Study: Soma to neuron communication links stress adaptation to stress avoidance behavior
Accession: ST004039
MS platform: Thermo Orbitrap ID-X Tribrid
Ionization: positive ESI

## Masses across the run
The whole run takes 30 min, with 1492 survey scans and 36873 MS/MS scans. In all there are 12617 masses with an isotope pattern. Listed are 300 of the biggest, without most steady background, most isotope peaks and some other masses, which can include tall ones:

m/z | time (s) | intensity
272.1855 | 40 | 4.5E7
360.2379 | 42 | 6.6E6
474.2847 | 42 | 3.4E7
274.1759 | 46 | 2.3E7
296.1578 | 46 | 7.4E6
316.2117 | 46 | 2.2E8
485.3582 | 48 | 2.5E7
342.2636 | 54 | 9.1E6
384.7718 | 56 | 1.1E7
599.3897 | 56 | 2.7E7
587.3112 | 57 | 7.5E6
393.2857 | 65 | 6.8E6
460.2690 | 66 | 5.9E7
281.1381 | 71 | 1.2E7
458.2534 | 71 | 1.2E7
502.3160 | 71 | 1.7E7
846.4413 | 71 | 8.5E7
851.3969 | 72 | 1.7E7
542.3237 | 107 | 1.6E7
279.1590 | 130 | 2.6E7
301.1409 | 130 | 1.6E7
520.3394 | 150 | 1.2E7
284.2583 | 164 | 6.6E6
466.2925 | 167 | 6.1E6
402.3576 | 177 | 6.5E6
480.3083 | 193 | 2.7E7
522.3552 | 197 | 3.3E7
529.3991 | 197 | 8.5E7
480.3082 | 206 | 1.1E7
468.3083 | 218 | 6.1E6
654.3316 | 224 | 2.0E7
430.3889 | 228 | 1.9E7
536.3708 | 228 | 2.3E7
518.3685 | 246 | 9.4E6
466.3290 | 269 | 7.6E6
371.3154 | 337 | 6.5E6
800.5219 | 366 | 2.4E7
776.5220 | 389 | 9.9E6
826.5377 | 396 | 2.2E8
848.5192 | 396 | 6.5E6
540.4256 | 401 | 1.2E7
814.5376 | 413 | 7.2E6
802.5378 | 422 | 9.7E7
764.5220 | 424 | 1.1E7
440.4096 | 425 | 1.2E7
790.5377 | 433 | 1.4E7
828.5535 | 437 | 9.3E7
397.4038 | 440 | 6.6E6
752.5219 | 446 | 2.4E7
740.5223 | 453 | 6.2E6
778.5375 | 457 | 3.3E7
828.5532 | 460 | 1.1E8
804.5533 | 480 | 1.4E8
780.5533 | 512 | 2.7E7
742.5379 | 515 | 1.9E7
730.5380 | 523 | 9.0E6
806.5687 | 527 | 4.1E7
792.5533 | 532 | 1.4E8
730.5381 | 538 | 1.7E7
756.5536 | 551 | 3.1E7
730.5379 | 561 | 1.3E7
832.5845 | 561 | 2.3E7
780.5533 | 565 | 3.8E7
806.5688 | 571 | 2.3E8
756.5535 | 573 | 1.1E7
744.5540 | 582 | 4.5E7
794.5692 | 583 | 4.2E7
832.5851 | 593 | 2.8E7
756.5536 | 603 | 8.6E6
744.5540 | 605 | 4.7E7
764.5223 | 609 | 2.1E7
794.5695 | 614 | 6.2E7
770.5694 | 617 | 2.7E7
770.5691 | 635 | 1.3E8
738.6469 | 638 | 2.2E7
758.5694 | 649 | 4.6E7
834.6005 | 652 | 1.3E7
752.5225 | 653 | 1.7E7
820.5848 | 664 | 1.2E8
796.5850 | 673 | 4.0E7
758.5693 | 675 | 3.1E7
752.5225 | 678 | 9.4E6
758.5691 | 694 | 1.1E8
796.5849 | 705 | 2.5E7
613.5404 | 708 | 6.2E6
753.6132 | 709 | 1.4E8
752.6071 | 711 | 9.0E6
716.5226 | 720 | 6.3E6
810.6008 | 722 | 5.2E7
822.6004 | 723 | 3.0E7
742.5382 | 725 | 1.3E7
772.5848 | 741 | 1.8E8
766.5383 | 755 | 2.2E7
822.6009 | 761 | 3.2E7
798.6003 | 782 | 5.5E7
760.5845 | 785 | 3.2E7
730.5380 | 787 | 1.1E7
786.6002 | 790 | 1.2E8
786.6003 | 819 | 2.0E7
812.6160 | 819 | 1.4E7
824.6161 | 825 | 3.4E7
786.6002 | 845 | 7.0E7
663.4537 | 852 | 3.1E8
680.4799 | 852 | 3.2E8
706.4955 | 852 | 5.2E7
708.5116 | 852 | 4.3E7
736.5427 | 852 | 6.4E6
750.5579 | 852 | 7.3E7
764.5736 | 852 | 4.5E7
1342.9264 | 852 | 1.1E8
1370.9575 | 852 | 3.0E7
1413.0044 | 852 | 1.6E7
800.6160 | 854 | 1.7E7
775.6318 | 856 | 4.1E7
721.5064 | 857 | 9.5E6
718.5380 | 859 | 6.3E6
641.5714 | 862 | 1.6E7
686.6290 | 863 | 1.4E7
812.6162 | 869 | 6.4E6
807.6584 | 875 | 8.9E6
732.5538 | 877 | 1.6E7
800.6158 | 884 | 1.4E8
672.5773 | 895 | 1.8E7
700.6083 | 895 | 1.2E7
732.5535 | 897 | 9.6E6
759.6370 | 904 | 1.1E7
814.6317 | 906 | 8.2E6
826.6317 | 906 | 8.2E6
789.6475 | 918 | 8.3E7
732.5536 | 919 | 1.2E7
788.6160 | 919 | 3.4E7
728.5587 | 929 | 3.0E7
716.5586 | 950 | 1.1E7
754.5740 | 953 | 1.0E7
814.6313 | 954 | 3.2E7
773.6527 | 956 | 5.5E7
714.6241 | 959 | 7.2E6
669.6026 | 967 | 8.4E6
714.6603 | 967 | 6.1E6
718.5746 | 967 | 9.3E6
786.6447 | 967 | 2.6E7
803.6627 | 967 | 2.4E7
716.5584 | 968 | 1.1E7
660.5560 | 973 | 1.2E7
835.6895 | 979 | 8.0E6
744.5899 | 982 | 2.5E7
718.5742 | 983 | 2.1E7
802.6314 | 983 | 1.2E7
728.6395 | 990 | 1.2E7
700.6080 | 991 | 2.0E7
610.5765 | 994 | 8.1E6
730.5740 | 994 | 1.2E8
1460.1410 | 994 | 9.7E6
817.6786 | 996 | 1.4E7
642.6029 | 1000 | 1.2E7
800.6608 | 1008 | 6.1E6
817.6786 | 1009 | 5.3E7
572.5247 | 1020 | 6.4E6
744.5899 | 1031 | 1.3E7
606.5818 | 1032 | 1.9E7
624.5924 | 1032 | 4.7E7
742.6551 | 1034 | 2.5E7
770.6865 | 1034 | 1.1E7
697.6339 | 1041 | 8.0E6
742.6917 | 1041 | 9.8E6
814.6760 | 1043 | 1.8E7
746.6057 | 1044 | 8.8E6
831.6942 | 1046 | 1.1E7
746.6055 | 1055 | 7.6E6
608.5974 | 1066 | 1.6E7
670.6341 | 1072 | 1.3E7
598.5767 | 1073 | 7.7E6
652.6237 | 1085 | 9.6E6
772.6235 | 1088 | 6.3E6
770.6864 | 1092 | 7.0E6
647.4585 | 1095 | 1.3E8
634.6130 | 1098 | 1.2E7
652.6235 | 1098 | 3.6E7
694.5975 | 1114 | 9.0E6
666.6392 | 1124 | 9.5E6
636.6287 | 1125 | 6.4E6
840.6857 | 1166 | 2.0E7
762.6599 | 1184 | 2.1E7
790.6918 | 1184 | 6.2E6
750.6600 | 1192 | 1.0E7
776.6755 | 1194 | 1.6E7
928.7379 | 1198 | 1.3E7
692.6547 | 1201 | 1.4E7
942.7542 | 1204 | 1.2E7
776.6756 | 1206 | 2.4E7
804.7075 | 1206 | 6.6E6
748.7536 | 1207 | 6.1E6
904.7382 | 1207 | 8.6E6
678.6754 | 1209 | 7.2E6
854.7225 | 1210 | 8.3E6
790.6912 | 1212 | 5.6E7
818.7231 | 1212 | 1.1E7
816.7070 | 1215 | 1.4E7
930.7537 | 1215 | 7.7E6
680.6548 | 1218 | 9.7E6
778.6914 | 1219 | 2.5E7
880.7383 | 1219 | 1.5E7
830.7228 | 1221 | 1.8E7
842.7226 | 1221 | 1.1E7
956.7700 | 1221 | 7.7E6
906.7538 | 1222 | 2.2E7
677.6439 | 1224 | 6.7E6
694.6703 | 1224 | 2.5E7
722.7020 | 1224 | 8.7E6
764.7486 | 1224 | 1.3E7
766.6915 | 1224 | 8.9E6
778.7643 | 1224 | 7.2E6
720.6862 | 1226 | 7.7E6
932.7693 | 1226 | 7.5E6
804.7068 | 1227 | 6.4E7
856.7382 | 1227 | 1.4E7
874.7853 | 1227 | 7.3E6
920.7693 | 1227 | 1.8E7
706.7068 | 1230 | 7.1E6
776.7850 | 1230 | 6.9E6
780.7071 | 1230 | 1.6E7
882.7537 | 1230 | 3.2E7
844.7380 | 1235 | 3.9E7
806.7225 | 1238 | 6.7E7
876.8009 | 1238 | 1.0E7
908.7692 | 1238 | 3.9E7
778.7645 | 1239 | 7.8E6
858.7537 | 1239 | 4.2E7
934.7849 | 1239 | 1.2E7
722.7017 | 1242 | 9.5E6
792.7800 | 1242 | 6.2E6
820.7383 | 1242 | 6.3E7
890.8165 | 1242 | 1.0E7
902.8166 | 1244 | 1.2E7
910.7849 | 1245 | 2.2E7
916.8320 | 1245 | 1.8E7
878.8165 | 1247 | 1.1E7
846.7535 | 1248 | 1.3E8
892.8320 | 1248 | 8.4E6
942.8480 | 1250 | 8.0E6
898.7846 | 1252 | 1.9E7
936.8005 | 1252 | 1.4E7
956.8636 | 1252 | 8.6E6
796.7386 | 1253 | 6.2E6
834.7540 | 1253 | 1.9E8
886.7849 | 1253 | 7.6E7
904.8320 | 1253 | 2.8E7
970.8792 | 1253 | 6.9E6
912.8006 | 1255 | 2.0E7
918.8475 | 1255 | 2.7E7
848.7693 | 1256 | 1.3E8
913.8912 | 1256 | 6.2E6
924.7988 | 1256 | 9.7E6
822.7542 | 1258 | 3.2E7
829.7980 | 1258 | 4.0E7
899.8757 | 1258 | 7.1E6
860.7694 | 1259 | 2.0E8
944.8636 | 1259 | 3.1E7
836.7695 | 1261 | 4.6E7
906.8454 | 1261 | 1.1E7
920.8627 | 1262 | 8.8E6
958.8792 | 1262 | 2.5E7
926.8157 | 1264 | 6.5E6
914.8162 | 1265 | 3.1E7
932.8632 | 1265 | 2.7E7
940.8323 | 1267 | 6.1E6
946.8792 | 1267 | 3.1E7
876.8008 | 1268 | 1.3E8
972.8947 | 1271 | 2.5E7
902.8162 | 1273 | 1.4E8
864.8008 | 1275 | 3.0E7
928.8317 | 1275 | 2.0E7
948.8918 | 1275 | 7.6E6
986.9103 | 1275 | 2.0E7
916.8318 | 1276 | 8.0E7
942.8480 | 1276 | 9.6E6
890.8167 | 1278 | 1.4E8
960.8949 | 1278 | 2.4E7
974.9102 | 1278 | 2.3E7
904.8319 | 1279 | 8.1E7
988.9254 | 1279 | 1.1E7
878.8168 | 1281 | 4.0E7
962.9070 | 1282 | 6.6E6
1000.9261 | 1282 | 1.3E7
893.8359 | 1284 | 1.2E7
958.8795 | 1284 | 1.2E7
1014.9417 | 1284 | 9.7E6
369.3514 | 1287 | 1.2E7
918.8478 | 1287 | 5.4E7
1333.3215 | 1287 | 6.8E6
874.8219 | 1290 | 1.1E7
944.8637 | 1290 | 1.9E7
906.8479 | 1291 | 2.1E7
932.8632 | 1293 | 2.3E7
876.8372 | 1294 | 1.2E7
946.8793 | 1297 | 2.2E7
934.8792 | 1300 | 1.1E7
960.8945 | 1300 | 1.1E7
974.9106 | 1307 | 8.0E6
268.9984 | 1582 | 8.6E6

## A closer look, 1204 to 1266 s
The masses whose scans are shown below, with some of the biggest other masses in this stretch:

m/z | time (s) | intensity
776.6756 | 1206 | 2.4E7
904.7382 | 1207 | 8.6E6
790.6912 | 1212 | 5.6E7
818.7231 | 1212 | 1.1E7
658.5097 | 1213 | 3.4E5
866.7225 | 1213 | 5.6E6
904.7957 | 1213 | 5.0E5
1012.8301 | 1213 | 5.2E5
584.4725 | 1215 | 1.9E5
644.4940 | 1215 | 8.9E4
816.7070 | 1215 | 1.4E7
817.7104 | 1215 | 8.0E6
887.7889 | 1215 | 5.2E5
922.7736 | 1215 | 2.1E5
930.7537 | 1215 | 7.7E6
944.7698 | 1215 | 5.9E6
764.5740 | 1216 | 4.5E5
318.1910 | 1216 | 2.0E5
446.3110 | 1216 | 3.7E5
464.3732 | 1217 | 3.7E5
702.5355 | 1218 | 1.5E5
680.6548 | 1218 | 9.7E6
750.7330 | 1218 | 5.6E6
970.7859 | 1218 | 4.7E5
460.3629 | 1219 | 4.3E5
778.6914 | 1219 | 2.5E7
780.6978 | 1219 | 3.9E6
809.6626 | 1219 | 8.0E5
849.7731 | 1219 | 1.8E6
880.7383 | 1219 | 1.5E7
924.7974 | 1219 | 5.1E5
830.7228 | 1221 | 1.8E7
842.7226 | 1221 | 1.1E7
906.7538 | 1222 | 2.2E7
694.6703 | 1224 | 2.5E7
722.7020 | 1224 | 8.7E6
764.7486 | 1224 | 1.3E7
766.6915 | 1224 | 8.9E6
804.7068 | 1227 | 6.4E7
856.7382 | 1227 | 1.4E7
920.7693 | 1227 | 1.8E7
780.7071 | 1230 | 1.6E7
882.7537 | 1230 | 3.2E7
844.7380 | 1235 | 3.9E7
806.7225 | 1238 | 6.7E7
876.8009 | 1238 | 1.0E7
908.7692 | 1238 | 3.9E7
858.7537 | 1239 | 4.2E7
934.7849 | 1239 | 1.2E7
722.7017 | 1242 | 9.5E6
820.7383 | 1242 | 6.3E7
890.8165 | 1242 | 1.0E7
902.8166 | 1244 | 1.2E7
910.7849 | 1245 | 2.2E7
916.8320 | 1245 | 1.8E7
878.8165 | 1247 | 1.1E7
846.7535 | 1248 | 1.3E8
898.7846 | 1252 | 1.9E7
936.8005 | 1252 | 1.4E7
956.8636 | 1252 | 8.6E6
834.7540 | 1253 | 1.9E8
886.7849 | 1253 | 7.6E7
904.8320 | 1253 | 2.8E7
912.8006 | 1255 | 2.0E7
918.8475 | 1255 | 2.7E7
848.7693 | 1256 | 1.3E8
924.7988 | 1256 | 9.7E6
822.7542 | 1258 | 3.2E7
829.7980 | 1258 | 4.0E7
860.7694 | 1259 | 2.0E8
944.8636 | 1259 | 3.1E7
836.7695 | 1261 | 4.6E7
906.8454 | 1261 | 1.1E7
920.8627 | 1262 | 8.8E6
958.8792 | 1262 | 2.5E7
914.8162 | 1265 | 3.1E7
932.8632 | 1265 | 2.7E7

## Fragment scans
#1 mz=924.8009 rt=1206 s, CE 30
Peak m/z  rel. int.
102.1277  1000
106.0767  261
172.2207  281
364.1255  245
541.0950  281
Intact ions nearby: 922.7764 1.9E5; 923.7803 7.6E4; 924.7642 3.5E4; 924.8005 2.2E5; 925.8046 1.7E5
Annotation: Ion formula probably C59H106NO6+.
Peak assignments:
- 106.0767 C8H10+•

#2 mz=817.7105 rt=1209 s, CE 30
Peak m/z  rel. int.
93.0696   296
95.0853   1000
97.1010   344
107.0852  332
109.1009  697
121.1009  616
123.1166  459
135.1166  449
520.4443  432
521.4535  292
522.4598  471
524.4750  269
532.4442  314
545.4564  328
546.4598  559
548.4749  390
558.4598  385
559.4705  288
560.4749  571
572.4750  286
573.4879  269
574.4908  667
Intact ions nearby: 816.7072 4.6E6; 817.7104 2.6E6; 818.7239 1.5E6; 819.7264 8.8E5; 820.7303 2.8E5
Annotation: Ion formula probably C51H94NO6+.

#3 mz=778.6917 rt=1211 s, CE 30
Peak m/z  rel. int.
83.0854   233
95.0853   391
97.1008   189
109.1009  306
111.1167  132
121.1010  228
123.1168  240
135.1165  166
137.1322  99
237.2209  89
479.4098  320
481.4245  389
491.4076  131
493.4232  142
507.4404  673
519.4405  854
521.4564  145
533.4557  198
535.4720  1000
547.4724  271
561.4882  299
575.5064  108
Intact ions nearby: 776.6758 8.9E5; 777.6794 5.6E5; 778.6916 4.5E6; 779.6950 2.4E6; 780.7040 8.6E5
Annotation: Lipid: TG 45:2 (C48H88O6, [M+NH4]+).
Peak assignments:
- 83.0854 C6H11+
- 95.0853 C7H11+
- 97.1008 C7H13+
- 109.1009 C8H13+
- 111.1167 C8H15+
- 121.1010 C9H13+
- 123.1168 C9H15+
- 135.1165 C10H15+
- 137.1322 C10H17+
- 237.2209 C16H29O+
- 479.4098 C30H55O4+
- 481.4245 C30H57O4+
- 491.4076 C31H55O4+
- 493.4232 C31H57O4+
- 507.4404 C32H59O4+
- 519.4405 C33H59O4+
- 521.4564 C33H61O4+
- 533.4557 C34H61O4+
- 535.4720 C34H63O4+
- 547.4724 C35H63O4+
- 561.4882 C36H65O4+

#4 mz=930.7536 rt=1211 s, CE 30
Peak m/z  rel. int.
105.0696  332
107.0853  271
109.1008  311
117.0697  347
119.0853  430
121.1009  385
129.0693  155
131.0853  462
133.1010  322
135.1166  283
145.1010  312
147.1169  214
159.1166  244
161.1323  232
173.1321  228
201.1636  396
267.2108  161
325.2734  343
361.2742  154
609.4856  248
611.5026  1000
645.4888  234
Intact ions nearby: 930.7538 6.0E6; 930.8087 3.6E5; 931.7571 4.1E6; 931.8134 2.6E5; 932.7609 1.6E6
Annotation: triacylglycerol; TG 57:10; C60H96O6; [M+NH4]+. Sum composition; the individual chains are not resolved.
Peak assignments:
- 105.0696 C8H9+
- 107.0853 C8H11+
- 109.1008 C8H13+
- 117.0697 C9H9+
- 119.0853 C9H11+
- 121.1009 C9H13+
- 129.0693 C10H9+
- 131.0853 C10H11+
- 133.1010 C10H13+
- 135.1166 C10H15+
- 145.1010 C11H13+
- 147.1169 C11H15+
- 159.1166 C12H15+
- 161.1323 C12H17+
- 173.1321 C13H17+
- 201.1636 C15H21+
- 267.2108 C20H27+
- 325.2734 C20H37O3+
- 609.4856 C40H65O4+
- 611.5026 C40H67O4+

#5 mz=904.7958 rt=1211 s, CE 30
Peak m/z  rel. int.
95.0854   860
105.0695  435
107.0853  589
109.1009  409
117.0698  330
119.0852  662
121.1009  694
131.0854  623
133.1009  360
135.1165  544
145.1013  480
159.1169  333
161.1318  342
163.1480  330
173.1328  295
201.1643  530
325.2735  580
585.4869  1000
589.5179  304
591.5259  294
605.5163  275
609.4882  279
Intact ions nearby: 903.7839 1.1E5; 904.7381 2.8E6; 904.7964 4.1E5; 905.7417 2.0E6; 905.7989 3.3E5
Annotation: Ion formula C56H106NO7+; adduct and structure open. Likely class: Glycerolipids. This scan alone may not settle the call. The spectrum may be mixed.
Peak assignments:
- 95.0854 C7H11+
- 105.0695 C8H9+
- 107.0853 C8H11+
- 109.1009 C8H13+
- 117.0698 C9H9+
- 119.0852 C9H11+
- 121.1009 C9H13+
- 131.0854 C10H11+
- 133.1009 C10H13+
- 135.1165 C10H15+
- 145.1013 C11H13+
- 159.1169 C12H15+
- 161.1318 C12H17+
- 163.1480 C12H19+
- 173.1328 C13H17+
- 201.1643 C15H21+
- 325.2735 C20H37O3+
- 589.5179 C38H69O4+

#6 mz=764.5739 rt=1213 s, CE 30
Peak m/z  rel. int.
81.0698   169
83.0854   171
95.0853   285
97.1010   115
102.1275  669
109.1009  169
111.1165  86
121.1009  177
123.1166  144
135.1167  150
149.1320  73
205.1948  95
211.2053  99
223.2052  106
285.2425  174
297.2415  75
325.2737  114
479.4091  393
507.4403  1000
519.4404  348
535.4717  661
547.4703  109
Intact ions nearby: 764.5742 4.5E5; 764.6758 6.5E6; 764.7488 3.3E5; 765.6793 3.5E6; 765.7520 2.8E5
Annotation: Low-mass fragments fit 149.1320 C11H17+, 135.1167 C10H15+, 123.1166 C9H15+, 121.1009 C9H13+, 111.1165 C8H15+, 109.1009 C8H13+, 102.1275 C6H16N+, 97.1010 C7H13+, 95.0853 C7H11+, 83.0854 C6H11+, 81.0698 C6H9+. No confident formula. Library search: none. The spectrum may be mixed.

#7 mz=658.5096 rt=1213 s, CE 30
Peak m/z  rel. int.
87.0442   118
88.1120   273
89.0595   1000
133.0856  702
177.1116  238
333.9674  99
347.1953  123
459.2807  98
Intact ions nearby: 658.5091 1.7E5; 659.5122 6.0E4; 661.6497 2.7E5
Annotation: Ion formula C33H72NO11+; adduct and structure open. Likely class: Organooxygen compounds.
Peak assignments:
- 87.0442 C4H7O2+
- 89.0595 C4H9O2+
- 133.0856 C6H13O3+
- 177.1116 C8H17O4+

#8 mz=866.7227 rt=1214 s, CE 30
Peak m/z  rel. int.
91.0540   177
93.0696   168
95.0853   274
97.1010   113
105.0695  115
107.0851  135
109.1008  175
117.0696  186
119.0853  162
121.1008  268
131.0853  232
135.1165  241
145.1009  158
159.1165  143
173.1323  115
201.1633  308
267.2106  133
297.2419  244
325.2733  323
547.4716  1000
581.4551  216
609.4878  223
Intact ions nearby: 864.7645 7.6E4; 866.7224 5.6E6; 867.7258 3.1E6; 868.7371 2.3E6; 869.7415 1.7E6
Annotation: triacylglycerol; TG 52:7; C55H92O6; [M+NH4]+. Sum composition; the individual chains are not resolved.
Peak assignments:
- 91.0540 C7H7+
- 93.0696 C7H9+
- 95.0853 C7H11+
- 97.1010 C7H13+
- 105.0695 C8H9+
- 107.0851 C8H11+
- 109.1008 C8H13+
- 117.0696 C9H9+
- 119.0853 C9H11+
- 121.1008 C9H13+
- 131.0853 C10H11+
- 135.1165 C10H15+
- 145.1009 C11H13+
- 159.1165 C12H15+
- 173.1323 C13H17+
- 201.1633 C15H21+
- 267.2106 C20H27+
- 297.2419 C18H33O3+
- 325.2733 C20H37O3+
- 547.4716 C35H63O4+
- 581.4551 C38H61O4+
- 609.4878 C40H65O4+

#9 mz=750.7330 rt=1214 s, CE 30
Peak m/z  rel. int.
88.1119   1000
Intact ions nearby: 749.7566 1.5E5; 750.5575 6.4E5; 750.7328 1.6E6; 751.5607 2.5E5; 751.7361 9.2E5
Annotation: Ion formula probably C48H96NO4+. This scan alone may not settle the call.

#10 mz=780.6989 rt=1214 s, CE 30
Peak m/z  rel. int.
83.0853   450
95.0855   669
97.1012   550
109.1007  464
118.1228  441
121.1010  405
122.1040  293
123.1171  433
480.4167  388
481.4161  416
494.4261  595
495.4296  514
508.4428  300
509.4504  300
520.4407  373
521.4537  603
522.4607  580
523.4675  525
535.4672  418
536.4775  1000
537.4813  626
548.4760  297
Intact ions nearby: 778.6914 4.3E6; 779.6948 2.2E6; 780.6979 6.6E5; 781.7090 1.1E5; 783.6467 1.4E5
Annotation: Ion formula probably C48H92NO6+. The selected precursor is its M+2 isotope peak.

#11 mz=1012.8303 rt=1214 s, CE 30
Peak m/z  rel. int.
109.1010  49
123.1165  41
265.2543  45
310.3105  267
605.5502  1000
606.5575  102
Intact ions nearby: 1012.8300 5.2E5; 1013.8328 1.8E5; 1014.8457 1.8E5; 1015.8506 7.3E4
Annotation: Ion C59H115NO9P+, likely [M+H]+ of C59H114NO9P; structure open. Likely class: Glycerophospholipids.
Chance of each structure for C59H114NO9P [M+H]+:
- CCCCCCCCC=CCCCCCCCC(=O)OC(COC(=O)CCCCCCCCCCCCCCCCC)COP(=O)(O)OCCNC(=O)CCCCCCCCCCCCCCCCC: 45%
- CCCCCCCCC=CCCCCCCCCCCCCCCCC(=O)OC(COC(=O)CCCCCCCCC)COP(=O)(O)OCCNC(=O)CCCCCCCCCCCCCCCCC: 3%
- something else: 52%
Peak assignments:
- 109.1010 C8H13+
- 123.1165 C9H15+
- 310.3105 C20H40NO+
- 605.5502 C39H73O4+
- 606.5575 C35H77NO4P+

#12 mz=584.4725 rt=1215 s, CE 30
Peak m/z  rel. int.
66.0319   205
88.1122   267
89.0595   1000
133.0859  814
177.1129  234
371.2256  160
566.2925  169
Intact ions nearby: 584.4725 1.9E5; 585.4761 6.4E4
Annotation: Ion formula C30H66NO9+; adduct and structure open. Likely class: Organooxygen compounds.
Peak assignments:
- 89.0595 C4H9O2+
- 133.0859 C6H13O3+

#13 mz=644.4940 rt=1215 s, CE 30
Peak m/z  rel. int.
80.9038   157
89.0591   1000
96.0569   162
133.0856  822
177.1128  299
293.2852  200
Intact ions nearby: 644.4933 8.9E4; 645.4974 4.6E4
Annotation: Ion C32H70NO11+, likely [M+NH4]+ of C32H66O11; structure open. Likely class: Organooxygen compounds.
Chance of each structure for C32H66O11 [M+NH4]+:
- CCCCCCCCCCCCOCCOCCOCCOCCOCCOCCOCCOCCOCCOCCO: 37%
- CC(C)CC(C)CC(CC(C)C)OCCOCCOCCOCCOCCOCCOCCOCCOCCOCCO: 6%
- CCCCCCCCCCC(C)OCCOCCOCCOCCOCCOCCOCCOCCOCCOCCO (in silico): 4%
- something else: 53%
Peak assignments:
- 89.0591 C4H9O2+
- 133.0856 C6H13O3+

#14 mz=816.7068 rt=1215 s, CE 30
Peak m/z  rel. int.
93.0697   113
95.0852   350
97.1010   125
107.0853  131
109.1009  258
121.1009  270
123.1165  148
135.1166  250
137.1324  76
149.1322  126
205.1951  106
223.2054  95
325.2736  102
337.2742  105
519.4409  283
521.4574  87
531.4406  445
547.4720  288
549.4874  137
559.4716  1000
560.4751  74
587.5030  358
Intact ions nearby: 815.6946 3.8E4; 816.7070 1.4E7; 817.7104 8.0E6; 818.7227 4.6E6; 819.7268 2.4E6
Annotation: triacylglycerol; TG 48:4; C51H90O6; [M+NH4]+. Sum composition; the individual chains are not resolved.
Peak assignments:
- 93.0697 C7H9+
- 95.0852 C7H11+
- 97.1010 C7H13+
- 107.0853 C8H11+
- 109.1009 C8H13+
- 121.1009 C9H13+
- 123.1165 C9H15+
- 135.1166 C10H15+
- 137.1324 C10H17+
- 149.1322 C11H17+
- 205.1951 C15H25+
- 223.2054 C15H27O+
- 325.2736 C20H37O3+
- 519.4409 C33H59O4+
- 531.4406 C34H59O4+
- 547.4720 C35H63O4+
- 549.4874 C35H65O4+
- 559.4716 C36H63O4+
- 587.5030 C38H67O4+

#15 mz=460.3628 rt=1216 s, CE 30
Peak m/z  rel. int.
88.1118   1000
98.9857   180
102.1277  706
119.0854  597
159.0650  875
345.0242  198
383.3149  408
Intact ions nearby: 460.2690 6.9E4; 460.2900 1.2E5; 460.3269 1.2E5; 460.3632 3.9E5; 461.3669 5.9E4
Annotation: Ion formula C25H50NO6+; adduct and structure open.
Peak assignments:
- 119.0854 C9H11+
- 159.0650 C7H11O4+
- 383.3149 C23H43O4+ (C2H7NO2 lost)

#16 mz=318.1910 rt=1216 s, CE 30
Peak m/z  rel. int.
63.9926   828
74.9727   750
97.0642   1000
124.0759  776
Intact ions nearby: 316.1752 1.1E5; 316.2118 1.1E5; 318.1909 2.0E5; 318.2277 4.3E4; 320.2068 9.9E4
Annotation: Ion formula probably C15H28NO6+.
Peak assignments:
- 97.0642 C6H9O+
- 124.0759 C7H10NO+

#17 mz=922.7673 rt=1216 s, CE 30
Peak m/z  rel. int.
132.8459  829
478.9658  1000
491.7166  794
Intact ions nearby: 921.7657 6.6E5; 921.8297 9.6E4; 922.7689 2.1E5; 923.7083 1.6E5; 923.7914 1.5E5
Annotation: Ion formula probably C59H102NO6+. The selected precursor is its M+2 isotope peak.

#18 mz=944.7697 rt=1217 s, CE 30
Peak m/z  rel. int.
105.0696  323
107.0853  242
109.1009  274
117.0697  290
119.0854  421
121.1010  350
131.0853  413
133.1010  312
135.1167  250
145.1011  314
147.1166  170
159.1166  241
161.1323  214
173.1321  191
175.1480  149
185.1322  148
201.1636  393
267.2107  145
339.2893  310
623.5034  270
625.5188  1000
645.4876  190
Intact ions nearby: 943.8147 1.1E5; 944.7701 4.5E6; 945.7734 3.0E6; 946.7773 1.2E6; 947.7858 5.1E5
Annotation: [M+NH4]+ of TG 58:10, C61H98O6 (rule-based lipid annotation). Sum composition; the individual chains are not resolved.
Peak assignments:
- 105.0696 C8H9+
- 107.0853 C8H11+
- 109.1009 C8H13+
- 117.0697 C9H9+
- 119.0854 C9H11+
- 121.1010 C9H13+
- 131.0853 C10H11+
- 133.1010 C10H13+
- 135.1167 C10H15+
- 145.1011 C11H13+
- 147.1166 C11H15+
- 159.1166 C12H15+
- 161.1323 C12H17+
- 173.1321 C13H17+
- 175.1480 C13H19+
- 185.1322 C14H17+
- 201.1636 C15H21+
- 267.2107 C20H27+
- 339.2893 C21H39O3+
- 623.5034 C41H67O4+
- 625.5188 C41H69O4+
- 645.4876 C43H65O4+

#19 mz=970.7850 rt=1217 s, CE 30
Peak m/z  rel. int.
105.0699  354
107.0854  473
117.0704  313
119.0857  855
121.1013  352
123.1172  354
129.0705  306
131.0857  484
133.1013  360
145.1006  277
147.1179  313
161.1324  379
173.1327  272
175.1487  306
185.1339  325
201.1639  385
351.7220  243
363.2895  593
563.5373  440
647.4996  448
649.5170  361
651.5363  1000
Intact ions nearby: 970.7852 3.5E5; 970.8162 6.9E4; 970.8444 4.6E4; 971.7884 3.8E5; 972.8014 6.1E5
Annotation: Ion formula C63H104NO6+; adduct and structure open. Likely class: Glycerolipids.
Peak assignments:
- 105.0699 C8H9+
- 107.0854 C8H11+
- 117.0704 C9H9+
- 119.0857 C9H11+
- 121.1013 C9H13+
- 123.1172 C9H15+
- 129.0705 C10H9+
- 131.0857 C10H11+
- 133.1013 C10H13+
- 145.1006 C11H13+
- 161.1324 C12H17+
- 173.1327 C13H17+
- 175.1487 C13H19+
- 201.1639 C15H21+
- 363.2895 C23H39O3+
- 563.5373 C37H71O3+
- 649.5170 C43H69O4+
- 651.5363 C46H69NO+•

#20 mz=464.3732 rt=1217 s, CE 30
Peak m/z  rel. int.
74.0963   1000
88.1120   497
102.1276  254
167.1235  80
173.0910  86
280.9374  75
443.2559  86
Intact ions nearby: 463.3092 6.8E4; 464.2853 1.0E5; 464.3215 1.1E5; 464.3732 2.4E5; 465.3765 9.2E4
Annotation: Ion formula C28H50NO4+; adduct and structure open.
Peak assignments:
- 74.0963 C4H12N+
- 88.1120 C5H14N+
- 102.1276 C6H16N+

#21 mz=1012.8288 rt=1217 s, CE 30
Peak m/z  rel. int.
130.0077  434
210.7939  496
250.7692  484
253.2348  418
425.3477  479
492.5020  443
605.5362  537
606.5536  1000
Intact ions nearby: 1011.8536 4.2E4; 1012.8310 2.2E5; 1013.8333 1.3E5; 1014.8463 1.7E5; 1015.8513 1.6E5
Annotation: Ion formula C59H115NO9P+; adduct and structure open. This scan alone may not settle the call. Some main peaks are unassigned, so the spectrum may be mixed.

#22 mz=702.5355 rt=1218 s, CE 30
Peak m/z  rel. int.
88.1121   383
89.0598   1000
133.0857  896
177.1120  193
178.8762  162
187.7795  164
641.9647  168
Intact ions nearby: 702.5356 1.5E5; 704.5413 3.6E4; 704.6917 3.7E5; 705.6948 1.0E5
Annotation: Ion formula probably C35H76NO12+. Likely class: Organooxygen compounds.
Peak assignments:
- 89.0598 C4H9O2+
- 133.0857 C6H13O3+
- 177.1120 C8H17O4+

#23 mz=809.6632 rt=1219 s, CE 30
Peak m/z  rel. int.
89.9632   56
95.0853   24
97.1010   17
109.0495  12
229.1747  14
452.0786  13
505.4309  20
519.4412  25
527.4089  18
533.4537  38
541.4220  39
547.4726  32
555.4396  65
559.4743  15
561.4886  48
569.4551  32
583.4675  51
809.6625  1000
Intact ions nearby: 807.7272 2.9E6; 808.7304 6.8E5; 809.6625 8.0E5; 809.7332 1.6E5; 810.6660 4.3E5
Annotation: Ion C50H90NaO6+, likely [M+Na]+ of C50H90O6; structure open. Likely class: Glycerolipids.
Peak assignments:
- 95.0853 C7H11+
- 97.1010 C7H13+
- 109.0495 C3H9O4+
- 519.4412 C33H59O4+
- 527.4089 C34H55O4+
- 533.4537 C32H62NaO4+
- 541.4220 C33H58NaO4+
- 547.4726 C35H63O4+
- 555.4396 C36H59O4+
- 569.4551 C37H61O4+
- 583.4675 C36H64NaO4+
- 809.6625 C50H90NaO6+ precursor

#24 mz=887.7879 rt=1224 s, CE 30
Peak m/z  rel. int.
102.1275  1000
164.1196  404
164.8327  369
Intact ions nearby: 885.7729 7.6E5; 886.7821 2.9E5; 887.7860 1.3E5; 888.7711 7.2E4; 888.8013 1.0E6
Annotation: Ion formula C56H104NO6+; adduct and structure open. Likely class: Glycerolipids. The selected precursor is its M+1 isotope peak.

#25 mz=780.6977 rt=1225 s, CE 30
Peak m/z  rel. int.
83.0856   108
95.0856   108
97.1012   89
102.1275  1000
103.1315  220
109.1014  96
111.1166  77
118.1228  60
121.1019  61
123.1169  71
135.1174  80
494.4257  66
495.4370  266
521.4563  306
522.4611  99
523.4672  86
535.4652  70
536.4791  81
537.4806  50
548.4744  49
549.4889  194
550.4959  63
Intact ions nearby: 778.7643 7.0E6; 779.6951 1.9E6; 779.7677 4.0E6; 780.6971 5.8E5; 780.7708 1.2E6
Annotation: Ion formula probably C48H92NO6+. The selected precursor is its M+2 isotope peak. The spectrum may be mixed.

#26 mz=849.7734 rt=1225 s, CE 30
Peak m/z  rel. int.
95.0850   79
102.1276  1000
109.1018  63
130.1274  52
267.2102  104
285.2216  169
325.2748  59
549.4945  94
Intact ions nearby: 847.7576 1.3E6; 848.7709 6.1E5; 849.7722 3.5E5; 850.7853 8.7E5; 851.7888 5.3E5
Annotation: Ion formula probably C53H102NO6+. Likely class: Glycerolipids. The selected precursor is its M+1 isotope peak.

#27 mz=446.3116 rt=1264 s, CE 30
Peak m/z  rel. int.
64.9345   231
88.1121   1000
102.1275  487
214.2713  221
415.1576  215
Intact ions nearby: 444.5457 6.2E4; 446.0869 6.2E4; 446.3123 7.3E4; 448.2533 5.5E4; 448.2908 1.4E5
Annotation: Low-mass fragments fit 102.1275 C6H16N+, 88.1121 C5H14N+. Formula candidates: C23H44NO7+ 0.26. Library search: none.

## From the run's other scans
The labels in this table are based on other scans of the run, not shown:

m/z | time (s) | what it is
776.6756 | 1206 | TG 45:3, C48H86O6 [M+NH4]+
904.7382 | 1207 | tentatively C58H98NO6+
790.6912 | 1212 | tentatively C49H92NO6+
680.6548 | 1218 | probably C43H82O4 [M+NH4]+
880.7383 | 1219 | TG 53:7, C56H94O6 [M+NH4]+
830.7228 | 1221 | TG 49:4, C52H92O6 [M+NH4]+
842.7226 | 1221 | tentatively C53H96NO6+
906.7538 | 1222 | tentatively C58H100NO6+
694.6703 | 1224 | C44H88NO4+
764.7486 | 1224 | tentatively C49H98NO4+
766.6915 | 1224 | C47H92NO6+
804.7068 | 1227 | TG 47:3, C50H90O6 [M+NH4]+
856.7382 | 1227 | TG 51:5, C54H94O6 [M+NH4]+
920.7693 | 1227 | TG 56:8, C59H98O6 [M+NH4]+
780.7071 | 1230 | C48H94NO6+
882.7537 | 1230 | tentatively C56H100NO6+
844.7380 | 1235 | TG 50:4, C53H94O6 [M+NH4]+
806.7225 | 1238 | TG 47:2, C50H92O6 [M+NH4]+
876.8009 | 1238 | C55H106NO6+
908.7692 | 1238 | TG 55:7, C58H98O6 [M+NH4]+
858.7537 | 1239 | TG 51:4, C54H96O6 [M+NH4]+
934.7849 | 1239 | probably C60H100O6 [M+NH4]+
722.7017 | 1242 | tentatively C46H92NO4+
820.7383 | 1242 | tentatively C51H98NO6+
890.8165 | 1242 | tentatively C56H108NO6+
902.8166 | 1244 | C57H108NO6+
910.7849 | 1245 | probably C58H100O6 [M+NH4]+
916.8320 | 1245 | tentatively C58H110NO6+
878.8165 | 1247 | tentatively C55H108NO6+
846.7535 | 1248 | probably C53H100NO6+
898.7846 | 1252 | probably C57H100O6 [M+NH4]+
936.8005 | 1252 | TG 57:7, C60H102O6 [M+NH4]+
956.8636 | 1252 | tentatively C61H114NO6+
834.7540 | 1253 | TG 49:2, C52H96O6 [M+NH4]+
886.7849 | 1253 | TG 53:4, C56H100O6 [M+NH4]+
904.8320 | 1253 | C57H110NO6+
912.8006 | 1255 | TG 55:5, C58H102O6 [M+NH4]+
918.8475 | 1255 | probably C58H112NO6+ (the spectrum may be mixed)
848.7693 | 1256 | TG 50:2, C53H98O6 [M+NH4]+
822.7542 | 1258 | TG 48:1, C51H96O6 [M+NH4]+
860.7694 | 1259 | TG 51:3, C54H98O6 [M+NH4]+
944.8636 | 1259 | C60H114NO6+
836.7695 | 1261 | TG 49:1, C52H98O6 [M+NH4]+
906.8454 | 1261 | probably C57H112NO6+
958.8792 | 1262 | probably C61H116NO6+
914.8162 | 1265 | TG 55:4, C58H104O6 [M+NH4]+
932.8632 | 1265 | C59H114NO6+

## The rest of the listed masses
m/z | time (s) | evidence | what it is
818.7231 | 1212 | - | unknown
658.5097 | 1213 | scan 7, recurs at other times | C33H72NO11+ (perhaps background, or a peak's tail)
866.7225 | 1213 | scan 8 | TG 52:7, C55H92O6 [M+NH4]+
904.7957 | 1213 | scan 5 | probably C56H106NO7+ (the spectrum may be mixed)
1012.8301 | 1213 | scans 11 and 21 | probably C59H114NO9P [M+H]+
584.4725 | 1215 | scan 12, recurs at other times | C30H66NO9+ (perhaps background, or a peak's tail)
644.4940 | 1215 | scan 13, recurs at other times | probably C32H66O11 [M+NH4]+ (perhaps background, or a peak's tail)
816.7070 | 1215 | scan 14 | TG 48:4, C51H90O6 [M+NH4]+
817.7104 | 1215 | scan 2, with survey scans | probably an isotope peak of 816.7070
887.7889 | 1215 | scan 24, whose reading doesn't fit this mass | unknown
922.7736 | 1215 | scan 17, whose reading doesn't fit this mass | unknown
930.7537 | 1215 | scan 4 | TG 57:10, C60H96O6 [M+NH4]+
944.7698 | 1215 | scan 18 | TG 58:10, C61H98O6 [M+NH4]+
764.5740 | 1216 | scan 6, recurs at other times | unknown (perhaps background, or a peak's tail)
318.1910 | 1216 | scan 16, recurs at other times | tentatively C15H28NO6+ (perhaps background, or a peak's tail)
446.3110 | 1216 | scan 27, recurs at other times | unknown (perhaps background, or a peak's tail)
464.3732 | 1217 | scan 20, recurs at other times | C28H50NO4+ (perhaps background, or a peak's tail)
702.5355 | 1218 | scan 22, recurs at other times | tentatively C35H76NO12+ (perhaps background, or a peak's tail)
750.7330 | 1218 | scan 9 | tentatively C48H96NO4+
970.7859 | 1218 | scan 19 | C63H104NO6+
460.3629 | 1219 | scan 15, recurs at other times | C25H50NO6+ (perhaps background, or a peak's tail)
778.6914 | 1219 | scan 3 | TG 45:2, C48H88O6 [M+NH4]+
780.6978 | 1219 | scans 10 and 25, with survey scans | probably an isotope peak of 778.6914
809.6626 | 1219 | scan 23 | probably C50H90O6 [M+Na]+
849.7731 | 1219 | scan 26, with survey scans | probably an isotope peak of 848.7698
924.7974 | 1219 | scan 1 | tentatively C59H106NO6+
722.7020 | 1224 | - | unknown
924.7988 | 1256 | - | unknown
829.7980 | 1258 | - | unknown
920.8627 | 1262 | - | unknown